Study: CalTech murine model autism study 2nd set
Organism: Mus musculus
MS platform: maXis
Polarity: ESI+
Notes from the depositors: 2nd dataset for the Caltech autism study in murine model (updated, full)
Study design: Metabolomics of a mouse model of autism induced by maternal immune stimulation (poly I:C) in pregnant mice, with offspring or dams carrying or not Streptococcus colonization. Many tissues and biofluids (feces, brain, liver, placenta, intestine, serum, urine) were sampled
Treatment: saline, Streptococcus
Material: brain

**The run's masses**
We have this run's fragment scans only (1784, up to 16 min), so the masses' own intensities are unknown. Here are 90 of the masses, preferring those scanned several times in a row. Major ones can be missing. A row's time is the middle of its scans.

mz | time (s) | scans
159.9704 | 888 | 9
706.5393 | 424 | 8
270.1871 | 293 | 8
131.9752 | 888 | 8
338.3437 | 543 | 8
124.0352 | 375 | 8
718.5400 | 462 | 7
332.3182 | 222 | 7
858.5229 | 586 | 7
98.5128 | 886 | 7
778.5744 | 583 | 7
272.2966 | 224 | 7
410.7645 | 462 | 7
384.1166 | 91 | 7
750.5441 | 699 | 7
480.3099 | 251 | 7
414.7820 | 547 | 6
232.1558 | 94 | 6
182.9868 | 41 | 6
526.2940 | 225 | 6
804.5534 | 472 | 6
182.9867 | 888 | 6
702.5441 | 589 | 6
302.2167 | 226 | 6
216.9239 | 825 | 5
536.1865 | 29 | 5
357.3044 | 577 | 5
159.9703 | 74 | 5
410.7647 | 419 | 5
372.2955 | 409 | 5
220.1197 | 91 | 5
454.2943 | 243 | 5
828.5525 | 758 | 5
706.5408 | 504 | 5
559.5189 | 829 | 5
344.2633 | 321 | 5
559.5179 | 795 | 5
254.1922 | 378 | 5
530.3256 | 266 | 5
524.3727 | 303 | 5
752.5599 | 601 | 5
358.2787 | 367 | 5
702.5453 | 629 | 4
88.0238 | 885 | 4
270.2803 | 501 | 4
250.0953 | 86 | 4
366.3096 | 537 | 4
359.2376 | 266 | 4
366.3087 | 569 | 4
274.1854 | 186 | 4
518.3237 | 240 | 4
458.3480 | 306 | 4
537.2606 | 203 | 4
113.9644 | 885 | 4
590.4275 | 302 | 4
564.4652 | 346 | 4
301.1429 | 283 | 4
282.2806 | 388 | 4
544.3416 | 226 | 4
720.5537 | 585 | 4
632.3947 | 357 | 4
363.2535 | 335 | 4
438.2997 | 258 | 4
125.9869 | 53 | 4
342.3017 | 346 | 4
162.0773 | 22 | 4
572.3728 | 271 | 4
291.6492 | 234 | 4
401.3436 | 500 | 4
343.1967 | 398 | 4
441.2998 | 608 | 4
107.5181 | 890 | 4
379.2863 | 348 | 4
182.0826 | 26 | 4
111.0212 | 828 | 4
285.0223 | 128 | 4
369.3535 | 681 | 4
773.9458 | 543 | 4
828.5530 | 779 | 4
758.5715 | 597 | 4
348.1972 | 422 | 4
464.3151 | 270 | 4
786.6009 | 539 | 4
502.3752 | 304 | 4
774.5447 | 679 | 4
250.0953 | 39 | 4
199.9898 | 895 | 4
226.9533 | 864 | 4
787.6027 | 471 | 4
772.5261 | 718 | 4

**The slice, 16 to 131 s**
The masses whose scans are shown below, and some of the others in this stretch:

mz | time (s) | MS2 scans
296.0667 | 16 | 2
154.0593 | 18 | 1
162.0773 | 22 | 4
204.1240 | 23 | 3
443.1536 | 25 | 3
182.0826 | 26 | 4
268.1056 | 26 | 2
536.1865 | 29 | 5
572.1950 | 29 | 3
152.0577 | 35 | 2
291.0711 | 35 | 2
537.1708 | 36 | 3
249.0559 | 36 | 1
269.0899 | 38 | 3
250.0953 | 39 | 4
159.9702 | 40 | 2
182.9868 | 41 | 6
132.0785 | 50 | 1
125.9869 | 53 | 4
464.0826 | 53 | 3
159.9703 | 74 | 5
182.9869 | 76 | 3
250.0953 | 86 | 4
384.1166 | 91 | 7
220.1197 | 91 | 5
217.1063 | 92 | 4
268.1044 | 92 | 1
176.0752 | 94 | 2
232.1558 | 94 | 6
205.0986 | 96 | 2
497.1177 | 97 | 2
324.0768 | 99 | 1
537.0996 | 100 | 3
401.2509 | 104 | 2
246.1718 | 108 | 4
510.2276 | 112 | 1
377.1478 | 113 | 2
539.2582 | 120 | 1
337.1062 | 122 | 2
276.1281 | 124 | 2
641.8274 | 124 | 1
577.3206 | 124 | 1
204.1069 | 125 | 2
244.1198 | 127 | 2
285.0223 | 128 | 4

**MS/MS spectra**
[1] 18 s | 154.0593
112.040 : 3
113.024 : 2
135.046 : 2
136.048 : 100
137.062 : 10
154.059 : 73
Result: Likely Creatine, CN(CC(=O)O)C(=N)N (C4H9N3O2, [M+Na]+). Confidence 0.72. Class: Carboxylic acids and derivatives. A better scan would help confirm this.
Candidates for C4H9N3O2 [M+Na]+, with the chance of each: Creatine, CN(CC(=O)O)C(=N)N (0.72) | 2-carbamimidamidopropanoic acid, CC(NC(=N)N)C(=O)O (0.04) | none of these (0.24)
Peak formulas, by exact mass: 136.048 C4H7N3NaO+ (loss of H2O) | 154.059 C4H9N3NaO2+ precursor

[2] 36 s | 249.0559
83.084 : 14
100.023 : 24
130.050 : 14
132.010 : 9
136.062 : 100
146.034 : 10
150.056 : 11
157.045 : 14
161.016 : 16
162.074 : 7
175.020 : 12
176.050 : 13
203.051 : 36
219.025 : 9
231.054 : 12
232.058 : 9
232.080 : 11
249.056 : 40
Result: Losses from the precursor: CH2O2 to 203.051. Formula candidates: C8H13N2O5S+ 0.28. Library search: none.

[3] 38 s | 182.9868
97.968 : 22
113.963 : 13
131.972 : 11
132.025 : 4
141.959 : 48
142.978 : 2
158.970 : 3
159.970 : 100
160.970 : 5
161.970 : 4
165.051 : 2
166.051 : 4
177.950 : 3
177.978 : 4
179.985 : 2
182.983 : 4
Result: Reads as inorganic or metal-containing ion. Confidence 0.80.

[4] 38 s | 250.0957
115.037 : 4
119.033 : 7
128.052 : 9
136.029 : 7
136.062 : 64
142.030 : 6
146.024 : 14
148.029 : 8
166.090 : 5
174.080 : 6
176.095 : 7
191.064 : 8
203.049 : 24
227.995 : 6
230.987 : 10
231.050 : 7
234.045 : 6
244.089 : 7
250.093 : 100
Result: Tentative composition C10H12N5O3+. A better scan would help confirm this. Confidence 0.72.
Candidates for C10H11N5O3 [M+H]+, with the chance of each: Nc1ncnc2c1ncn2C1OC(CO)C2OC21 (0.05) | 5-oxo-5-(7H-purin-8-ylamino)pentanoic acid, O=C(O)CCCC(=O)Nc1nc2ncncc2[nH]1 (0.03) | 2'-carbonyl-3'-deoxyadenosine, Nc1ncnc2c1ncn2C1OC(CO)CC1=O (0.03) | none of these (0.89)
Peak formulas, by exact mass: 136.062 C5H6N5+ | 176.095 C8H10N5+ (loss of C2H2O3) | 250.093 C10H12N5O3+ precursor

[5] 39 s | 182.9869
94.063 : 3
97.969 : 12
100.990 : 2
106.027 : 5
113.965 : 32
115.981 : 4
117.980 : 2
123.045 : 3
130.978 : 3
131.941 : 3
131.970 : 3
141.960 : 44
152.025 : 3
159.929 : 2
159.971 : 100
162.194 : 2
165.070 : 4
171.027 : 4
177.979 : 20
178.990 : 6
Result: Reads as inorganic or metal-containing ion. Confidence 0.80.

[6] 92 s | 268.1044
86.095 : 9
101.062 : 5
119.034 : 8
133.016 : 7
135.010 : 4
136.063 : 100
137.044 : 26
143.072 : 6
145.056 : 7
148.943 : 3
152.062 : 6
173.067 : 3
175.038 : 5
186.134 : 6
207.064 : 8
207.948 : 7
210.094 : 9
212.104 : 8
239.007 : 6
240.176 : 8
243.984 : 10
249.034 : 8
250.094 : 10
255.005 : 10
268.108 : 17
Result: Tentatively Adenosine, Nc1ncnc2c1ncn2C1OC(CO)C(O)C1O or a related isomer (C10H13N5O4, [M+H]+). Confidence 0.55. Class: Purine nucleosides.
Candidates for C10H13N5O4 [M+H]+, with the chance of each: Adenosine, Nc1ncnc2c1ncn2C1OC(CO)C(O)C1O (0.23) | 2-(6-aminopurin-9-yl)-5-methoxyoxolane-3,4-diol, COC1OC(n2cnc3c(N)ncnc32)C(O)C1O (0.07) | Nc1nncc2c1ncn2C1OC(CO)C(O)C1O (0.03) | none of these (0.67)
Peak formulas, by exact mass: 119.034 C4H7O4+ | 136.063 C5H6N5+ | 143.072 C7H11O3+ | 212.104 C9H14N3O3+ (loss of CN2O) | 250.094 C10H12N5O3+ (loss of H2O) | 268.108 C10H14N5O4+ precursor

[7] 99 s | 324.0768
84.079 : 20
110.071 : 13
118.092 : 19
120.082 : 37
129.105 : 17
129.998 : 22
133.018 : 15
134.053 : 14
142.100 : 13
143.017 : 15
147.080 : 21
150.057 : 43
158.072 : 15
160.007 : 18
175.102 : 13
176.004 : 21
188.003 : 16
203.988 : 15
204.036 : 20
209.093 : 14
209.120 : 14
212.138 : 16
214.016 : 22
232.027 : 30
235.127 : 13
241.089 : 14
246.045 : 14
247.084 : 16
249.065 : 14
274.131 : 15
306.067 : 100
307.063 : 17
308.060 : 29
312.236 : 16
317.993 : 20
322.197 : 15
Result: Losses from the precursor: H2O to 306.067. Fragments with one fitting formula: 120.082 C8H10N+. Often a marker: 120.082 (phenylalanine immonium); isomers are possible. Formula: undetermined. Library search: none.

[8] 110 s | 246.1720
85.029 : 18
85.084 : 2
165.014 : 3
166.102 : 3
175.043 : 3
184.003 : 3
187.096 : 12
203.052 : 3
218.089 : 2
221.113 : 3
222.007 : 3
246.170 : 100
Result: Tentative composition C12H24NO4+. Confidence 0.58.
Peak formulas, by exact mass: 85.029 C4H5O2+ | 187.096 C9H15O4+ (loss of C3H9N) | 246.170 C12H24NO4+ precursor

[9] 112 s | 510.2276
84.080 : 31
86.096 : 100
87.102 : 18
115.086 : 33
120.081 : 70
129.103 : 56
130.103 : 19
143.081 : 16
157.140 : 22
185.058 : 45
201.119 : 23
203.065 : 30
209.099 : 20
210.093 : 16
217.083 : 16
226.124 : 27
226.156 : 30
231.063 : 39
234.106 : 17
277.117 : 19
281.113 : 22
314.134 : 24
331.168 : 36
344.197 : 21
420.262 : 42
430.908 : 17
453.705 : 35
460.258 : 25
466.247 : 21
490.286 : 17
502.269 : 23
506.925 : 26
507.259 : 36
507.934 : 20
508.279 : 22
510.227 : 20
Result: Fragments with one fitting formula: 115.086 C5H11N2O+, 86.096 C5H12N+, 84.080 C5H10N+. Often a marker: 86.096 (leucine or isoleucine immonium), 84.080 (lysine or pipecolate immonium); isomers are possible. Formula: undetermined. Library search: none.

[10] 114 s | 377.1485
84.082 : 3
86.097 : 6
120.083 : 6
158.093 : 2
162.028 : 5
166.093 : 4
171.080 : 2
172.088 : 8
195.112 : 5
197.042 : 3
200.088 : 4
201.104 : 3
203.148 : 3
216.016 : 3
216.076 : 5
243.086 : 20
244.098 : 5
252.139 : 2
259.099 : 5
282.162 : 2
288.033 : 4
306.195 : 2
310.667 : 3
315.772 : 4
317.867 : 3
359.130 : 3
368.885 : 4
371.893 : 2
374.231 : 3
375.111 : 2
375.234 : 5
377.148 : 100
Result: [M+H]+ of C17H20N4O6; best candidate, uncertain: Riboflavin, Cc1cc2nc3c(=O)[nH]c(=O)nc-3n(CC(O)C(O)C(O)CO)c2cc1C. Confidence 0.56.
Candidates for C17H20N4O6 [M+H]+, with the chance of each: Riboflavin, Cc1cc2nc3c(=O)[nH]c(=O)nc-3n(CC(O)C(O)C(O)CO)c2cc1C (0.56) | Cc1ccc2c(nc3c(=O)[nH]c(=O)nc-3n2CC(O)C(O)C(O)CO)c1C (0.08) | none of these (0.36)
Peak formulas, by exact mass: 84.082 C5H10N+ | 86.097 C5H12N+ | 158.093 C6H12N3O2+ | 172.088 C10H10N3+ | 200.088 C4H14N3O6+ | 201.104 C12H13N2O+ | 244.098 C14H14NO3+ | 377.148 C17H21N4O6+ precursor

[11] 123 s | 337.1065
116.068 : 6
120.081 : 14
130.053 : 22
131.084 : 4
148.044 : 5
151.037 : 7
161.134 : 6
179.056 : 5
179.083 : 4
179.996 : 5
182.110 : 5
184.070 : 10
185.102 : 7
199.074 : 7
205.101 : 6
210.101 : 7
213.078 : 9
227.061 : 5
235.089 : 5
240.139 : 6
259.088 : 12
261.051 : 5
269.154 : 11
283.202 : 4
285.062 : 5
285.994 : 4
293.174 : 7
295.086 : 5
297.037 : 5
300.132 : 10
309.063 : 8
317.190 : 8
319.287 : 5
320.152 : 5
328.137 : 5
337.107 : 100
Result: Fragments with one fitting formula: 120.081 C8H10N+. Often a marker: 120.081 (phenylalanine immonium); isomers are possible. Formula: undetermined. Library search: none.

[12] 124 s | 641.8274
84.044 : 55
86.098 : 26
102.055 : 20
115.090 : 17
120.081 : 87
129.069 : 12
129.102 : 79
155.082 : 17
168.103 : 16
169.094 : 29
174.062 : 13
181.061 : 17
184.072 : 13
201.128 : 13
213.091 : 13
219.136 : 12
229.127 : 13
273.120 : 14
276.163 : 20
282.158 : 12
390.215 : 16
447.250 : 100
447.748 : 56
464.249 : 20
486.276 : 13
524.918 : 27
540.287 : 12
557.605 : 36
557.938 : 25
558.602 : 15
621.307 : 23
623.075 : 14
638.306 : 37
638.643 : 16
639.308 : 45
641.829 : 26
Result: Fragments with one fitting formula: 120.081 C8H10N+, 102.055 C4H8NO2+, 86.098 C5H12N+. Often a marker: 120.081 (phenylalanine immonium); isomers are possible. Formula: undetermined. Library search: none.

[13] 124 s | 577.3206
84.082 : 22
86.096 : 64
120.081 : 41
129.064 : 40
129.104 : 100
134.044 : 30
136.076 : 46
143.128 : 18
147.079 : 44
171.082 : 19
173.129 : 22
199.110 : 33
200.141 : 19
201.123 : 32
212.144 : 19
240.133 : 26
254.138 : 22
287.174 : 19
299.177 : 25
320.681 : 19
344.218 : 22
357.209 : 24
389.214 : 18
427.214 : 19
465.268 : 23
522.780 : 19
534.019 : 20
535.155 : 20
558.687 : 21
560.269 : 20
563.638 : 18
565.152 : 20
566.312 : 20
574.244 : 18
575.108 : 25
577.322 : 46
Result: Fragments with one fitting formula: 86.096 C5H12N+, 84.082 C5H10N+. Often a marker: 86.096 (leucine or isoleucine immonium), 84.082 (lysine or pipecolate immonium); isomers are possible. Formula: undetermined. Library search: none.

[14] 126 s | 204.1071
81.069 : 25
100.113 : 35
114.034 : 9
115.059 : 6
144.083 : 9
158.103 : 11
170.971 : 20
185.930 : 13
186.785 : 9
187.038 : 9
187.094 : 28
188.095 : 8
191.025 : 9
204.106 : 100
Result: Composition C9H18NO2S+; not identified further. A better scan would help confirm this.

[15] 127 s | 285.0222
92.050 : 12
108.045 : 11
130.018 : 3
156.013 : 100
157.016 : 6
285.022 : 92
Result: [M+H]+ of C10H9ClN4O2S; best candidate, uncertain: Sulfachloropyridazine, Nc1ccc(S(=O)(=O)Nc2ccc(Cl)nn2)cc1. Confidence 0.65.
Candidates for C10H9ClN4O2S [M+H]+, with the chance of each: Sulfachloropyridazine, Nc1ccc(S(=O)(=O)Nc2ccc(Cl)nn2)cc1 (0.65) | Sulfaclozine, Nc1ccc(S(=O)(=O)Nc2cncc(Cl)n2)cc1 (0.04) | none of these (0.31)
Peak formulas, by exact mass: 92.050 C6H6N+ | 108.045 C6H6NO+ | 156.013 C6H6NO2S+ | 285.022 C10H10ClN4O2S+ precursor

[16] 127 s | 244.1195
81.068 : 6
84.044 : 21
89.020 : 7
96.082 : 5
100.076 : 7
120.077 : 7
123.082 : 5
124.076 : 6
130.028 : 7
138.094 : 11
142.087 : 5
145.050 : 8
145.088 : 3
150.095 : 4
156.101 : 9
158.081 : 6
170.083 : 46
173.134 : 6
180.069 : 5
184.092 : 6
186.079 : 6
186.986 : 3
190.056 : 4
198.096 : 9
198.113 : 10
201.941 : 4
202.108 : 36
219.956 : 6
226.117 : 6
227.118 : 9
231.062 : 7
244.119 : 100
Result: Tentative composition C11H18NO5+. A better scan would help confirm this. Confidence 0.69.
Peak formulas, by exact mass: 84.044 C4H6NO+ | 96.082 C6H10N+ | 100.076 C5H10NO+ | 123.082 C8H11O+ | 124.076 C7H10NO+ | 142.087 C7H12NO2+ | 145.050 C6H9O4+ (loss of C5H9NO) | 145.088 C7H13O3+ (loss of C4H5NO2) | 158.081 C7H12NO3+ (loss of C4H6O2) | 170.083 C8H12NO3+ (loss of C3H6O2) | 186.079 C8H12NO4+ (loss of C3H6O) | 198.113 C10H16NO3+ (loss of CH2O2) | 202.108 C9H16NO4+ (loss of C2H2O) | 244.119 C11H18NO5+ precursor

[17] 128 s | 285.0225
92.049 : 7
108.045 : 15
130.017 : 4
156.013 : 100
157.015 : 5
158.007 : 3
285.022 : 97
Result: [M+H]+ of C10H9ClN4O2S; best candidate, uncertain: Sulfachloropyridazine, Nc1ccc(S(=O)(=O)Nc2ccc(Cl)nn2)cc1. Confidence 0.65. Class: Benzene and substituted derivatives.
Candidates for C10H9ClN4O2S [M+H]+, with the chance of each: Sulfachloropyridazine, Nc1ccc(S(=O)(=O)Nc2ccc(Cl)nn2)cc1 (0.65) | Sulfaclozine, Nc1ccc(S(=O)(=O)Nc2cncc(Cl)n2)cc1 (0.04) | none of these (0.31)
Peak formulas, by exact mass: 92.049 C6H6N+ | 108.045 C6H6NO+ | 156.013 C6H6NO2S+ | 285.022 C10H10ClN4O2S+ precursor

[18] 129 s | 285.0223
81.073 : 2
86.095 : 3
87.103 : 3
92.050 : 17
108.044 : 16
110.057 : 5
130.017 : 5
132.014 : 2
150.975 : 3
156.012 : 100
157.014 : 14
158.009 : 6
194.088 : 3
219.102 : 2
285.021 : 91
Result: [M+H]+ of C10H9ClN4O2S; best candidate, uncertain: Sulfachloropyridazine, Nc1ccc(S(=O)(=O)Nc2ccc(Cl)nn2)cc1. Confidence 0.64. Class: Benzene and substituted derivatives.
Candidates for C10H9ClN4O2S [M+H]+, with the chance of each: Sulfachloropyridazine, Nc1ccc(S(=O)(=O)Nc2ccc(Cl)nn2)cc1 (0.64) | Sulfaclozine, Nc1ccc(S(=O)(=O)Nc2cncc(Cl)n2)cc1 (0.04) | none of these (0.32)
Peak formulas, by exact mass: 92.050 C6H6N+ | 130.017 C4H5ClN3+ | 156.012 C6H6NO2S+ | 285.021 C10H10ClN4O2S+ precursor

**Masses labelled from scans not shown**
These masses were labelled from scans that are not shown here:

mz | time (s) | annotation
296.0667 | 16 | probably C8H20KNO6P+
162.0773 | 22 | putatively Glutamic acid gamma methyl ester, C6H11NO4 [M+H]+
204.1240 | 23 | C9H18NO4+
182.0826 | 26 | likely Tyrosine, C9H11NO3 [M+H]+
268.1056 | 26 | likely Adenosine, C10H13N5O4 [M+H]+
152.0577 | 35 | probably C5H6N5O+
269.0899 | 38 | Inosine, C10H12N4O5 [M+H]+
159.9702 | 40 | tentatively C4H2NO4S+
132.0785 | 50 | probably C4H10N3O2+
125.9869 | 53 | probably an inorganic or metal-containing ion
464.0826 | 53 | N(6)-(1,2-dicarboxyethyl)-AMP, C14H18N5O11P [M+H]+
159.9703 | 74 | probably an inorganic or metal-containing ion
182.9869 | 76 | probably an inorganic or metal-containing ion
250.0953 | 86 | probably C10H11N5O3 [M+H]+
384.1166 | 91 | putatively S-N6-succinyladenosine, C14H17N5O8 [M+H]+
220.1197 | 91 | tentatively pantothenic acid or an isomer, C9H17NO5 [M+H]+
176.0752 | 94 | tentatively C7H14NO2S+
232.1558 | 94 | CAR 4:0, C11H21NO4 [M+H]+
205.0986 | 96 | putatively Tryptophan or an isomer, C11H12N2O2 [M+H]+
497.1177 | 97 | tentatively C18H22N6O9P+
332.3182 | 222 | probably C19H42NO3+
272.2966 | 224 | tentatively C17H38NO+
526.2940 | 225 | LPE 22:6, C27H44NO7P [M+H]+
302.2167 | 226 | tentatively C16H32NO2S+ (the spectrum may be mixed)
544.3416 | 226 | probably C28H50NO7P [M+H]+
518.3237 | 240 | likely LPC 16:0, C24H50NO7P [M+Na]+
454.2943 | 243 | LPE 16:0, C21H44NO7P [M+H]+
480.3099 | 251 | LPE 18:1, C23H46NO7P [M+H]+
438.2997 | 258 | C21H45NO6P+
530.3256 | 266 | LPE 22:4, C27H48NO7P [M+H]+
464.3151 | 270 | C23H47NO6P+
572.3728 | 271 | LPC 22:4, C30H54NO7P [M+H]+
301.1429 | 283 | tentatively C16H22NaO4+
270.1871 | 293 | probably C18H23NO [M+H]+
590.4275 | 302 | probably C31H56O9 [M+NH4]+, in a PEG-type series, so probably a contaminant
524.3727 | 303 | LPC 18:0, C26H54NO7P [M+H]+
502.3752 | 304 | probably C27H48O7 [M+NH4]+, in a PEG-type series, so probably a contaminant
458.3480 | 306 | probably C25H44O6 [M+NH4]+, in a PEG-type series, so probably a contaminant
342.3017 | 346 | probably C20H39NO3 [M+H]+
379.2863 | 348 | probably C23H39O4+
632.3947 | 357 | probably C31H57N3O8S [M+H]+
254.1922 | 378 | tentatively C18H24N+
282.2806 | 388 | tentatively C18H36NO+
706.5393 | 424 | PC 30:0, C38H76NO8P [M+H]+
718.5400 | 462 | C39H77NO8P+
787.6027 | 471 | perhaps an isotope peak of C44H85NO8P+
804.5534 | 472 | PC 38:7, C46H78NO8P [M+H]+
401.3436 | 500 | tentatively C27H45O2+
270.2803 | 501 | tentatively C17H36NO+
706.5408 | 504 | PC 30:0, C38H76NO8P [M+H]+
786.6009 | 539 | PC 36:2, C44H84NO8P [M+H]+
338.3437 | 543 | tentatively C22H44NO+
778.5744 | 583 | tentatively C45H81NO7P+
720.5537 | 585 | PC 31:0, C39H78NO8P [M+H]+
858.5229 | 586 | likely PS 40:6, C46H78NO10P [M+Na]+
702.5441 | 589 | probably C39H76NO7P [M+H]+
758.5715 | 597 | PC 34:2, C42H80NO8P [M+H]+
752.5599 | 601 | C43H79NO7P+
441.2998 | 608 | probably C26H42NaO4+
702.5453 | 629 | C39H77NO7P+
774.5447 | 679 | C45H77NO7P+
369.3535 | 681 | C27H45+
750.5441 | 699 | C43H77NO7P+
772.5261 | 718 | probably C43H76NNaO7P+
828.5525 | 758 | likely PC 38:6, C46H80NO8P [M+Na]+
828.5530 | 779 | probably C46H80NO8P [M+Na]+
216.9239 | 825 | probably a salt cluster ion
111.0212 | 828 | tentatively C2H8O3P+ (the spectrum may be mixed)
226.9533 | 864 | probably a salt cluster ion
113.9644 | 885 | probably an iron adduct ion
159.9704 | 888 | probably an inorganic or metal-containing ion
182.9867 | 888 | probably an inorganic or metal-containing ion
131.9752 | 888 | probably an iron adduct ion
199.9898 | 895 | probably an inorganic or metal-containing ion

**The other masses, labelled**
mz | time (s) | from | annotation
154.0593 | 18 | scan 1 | likely Creatine, C4H9N3O2 [M+Na]+
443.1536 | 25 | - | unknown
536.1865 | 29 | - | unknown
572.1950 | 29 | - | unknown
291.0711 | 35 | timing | probably [M+Na]+ of the molecule that gives 269.0899 (Inosine)
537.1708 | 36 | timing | probably [2M+H]+ of the molecule that gives 269.0899 (Inosine)
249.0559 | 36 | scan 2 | unknown
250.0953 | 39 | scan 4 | tentatively C10H12N5O3+
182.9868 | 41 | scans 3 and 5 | probably an inorganic or metal-containing ion
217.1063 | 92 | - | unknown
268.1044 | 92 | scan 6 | tentatively Adenosine or an isomer, C10H13N5O4 [M+H]+
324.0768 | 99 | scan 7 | unknown
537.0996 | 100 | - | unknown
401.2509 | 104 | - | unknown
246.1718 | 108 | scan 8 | tentatively C12H24NO4+
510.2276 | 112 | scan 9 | unknown
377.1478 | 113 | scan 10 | tentatively Riboflavin, C17H20N4O6 [M+H]+
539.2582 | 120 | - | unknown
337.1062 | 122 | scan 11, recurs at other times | unknown (perhaps background, or a peak's tail)
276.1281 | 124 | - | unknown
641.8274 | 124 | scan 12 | unknown
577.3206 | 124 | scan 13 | unknown
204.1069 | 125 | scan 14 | probably C9H18NO2S+
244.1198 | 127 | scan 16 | tentatively C11H18NO5+
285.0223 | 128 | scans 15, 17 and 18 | tentatively Sulfachloropyridazine, C10H9ClN4O2S [M+H]+, often an added standard
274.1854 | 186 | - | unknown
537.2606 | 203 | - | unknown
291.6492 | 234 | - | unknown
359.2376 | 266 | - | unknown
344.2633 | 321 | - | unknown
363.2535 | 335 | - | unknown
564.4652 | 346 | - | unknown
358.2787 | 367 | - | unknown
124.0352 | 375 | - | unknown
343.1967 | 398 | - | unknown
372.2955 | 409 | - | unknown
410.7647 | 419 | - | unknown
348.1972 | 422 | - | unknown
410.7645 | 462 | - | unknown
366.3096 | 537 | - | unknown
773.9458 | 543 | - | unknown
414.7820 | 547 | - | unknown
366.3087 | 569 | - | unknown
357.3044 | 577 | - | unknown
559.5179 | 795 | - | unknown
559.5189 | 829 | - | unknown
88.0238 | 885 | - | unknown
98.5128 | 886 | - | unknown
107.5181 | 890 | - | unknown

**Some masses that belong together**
- At 38 s, 3 masses probably come from one molecule, Inosine (C10H12N4O5): 269.0899 [M+H]+, 291.0711 [M+Na]+ and 537.1708 [2M+H]+.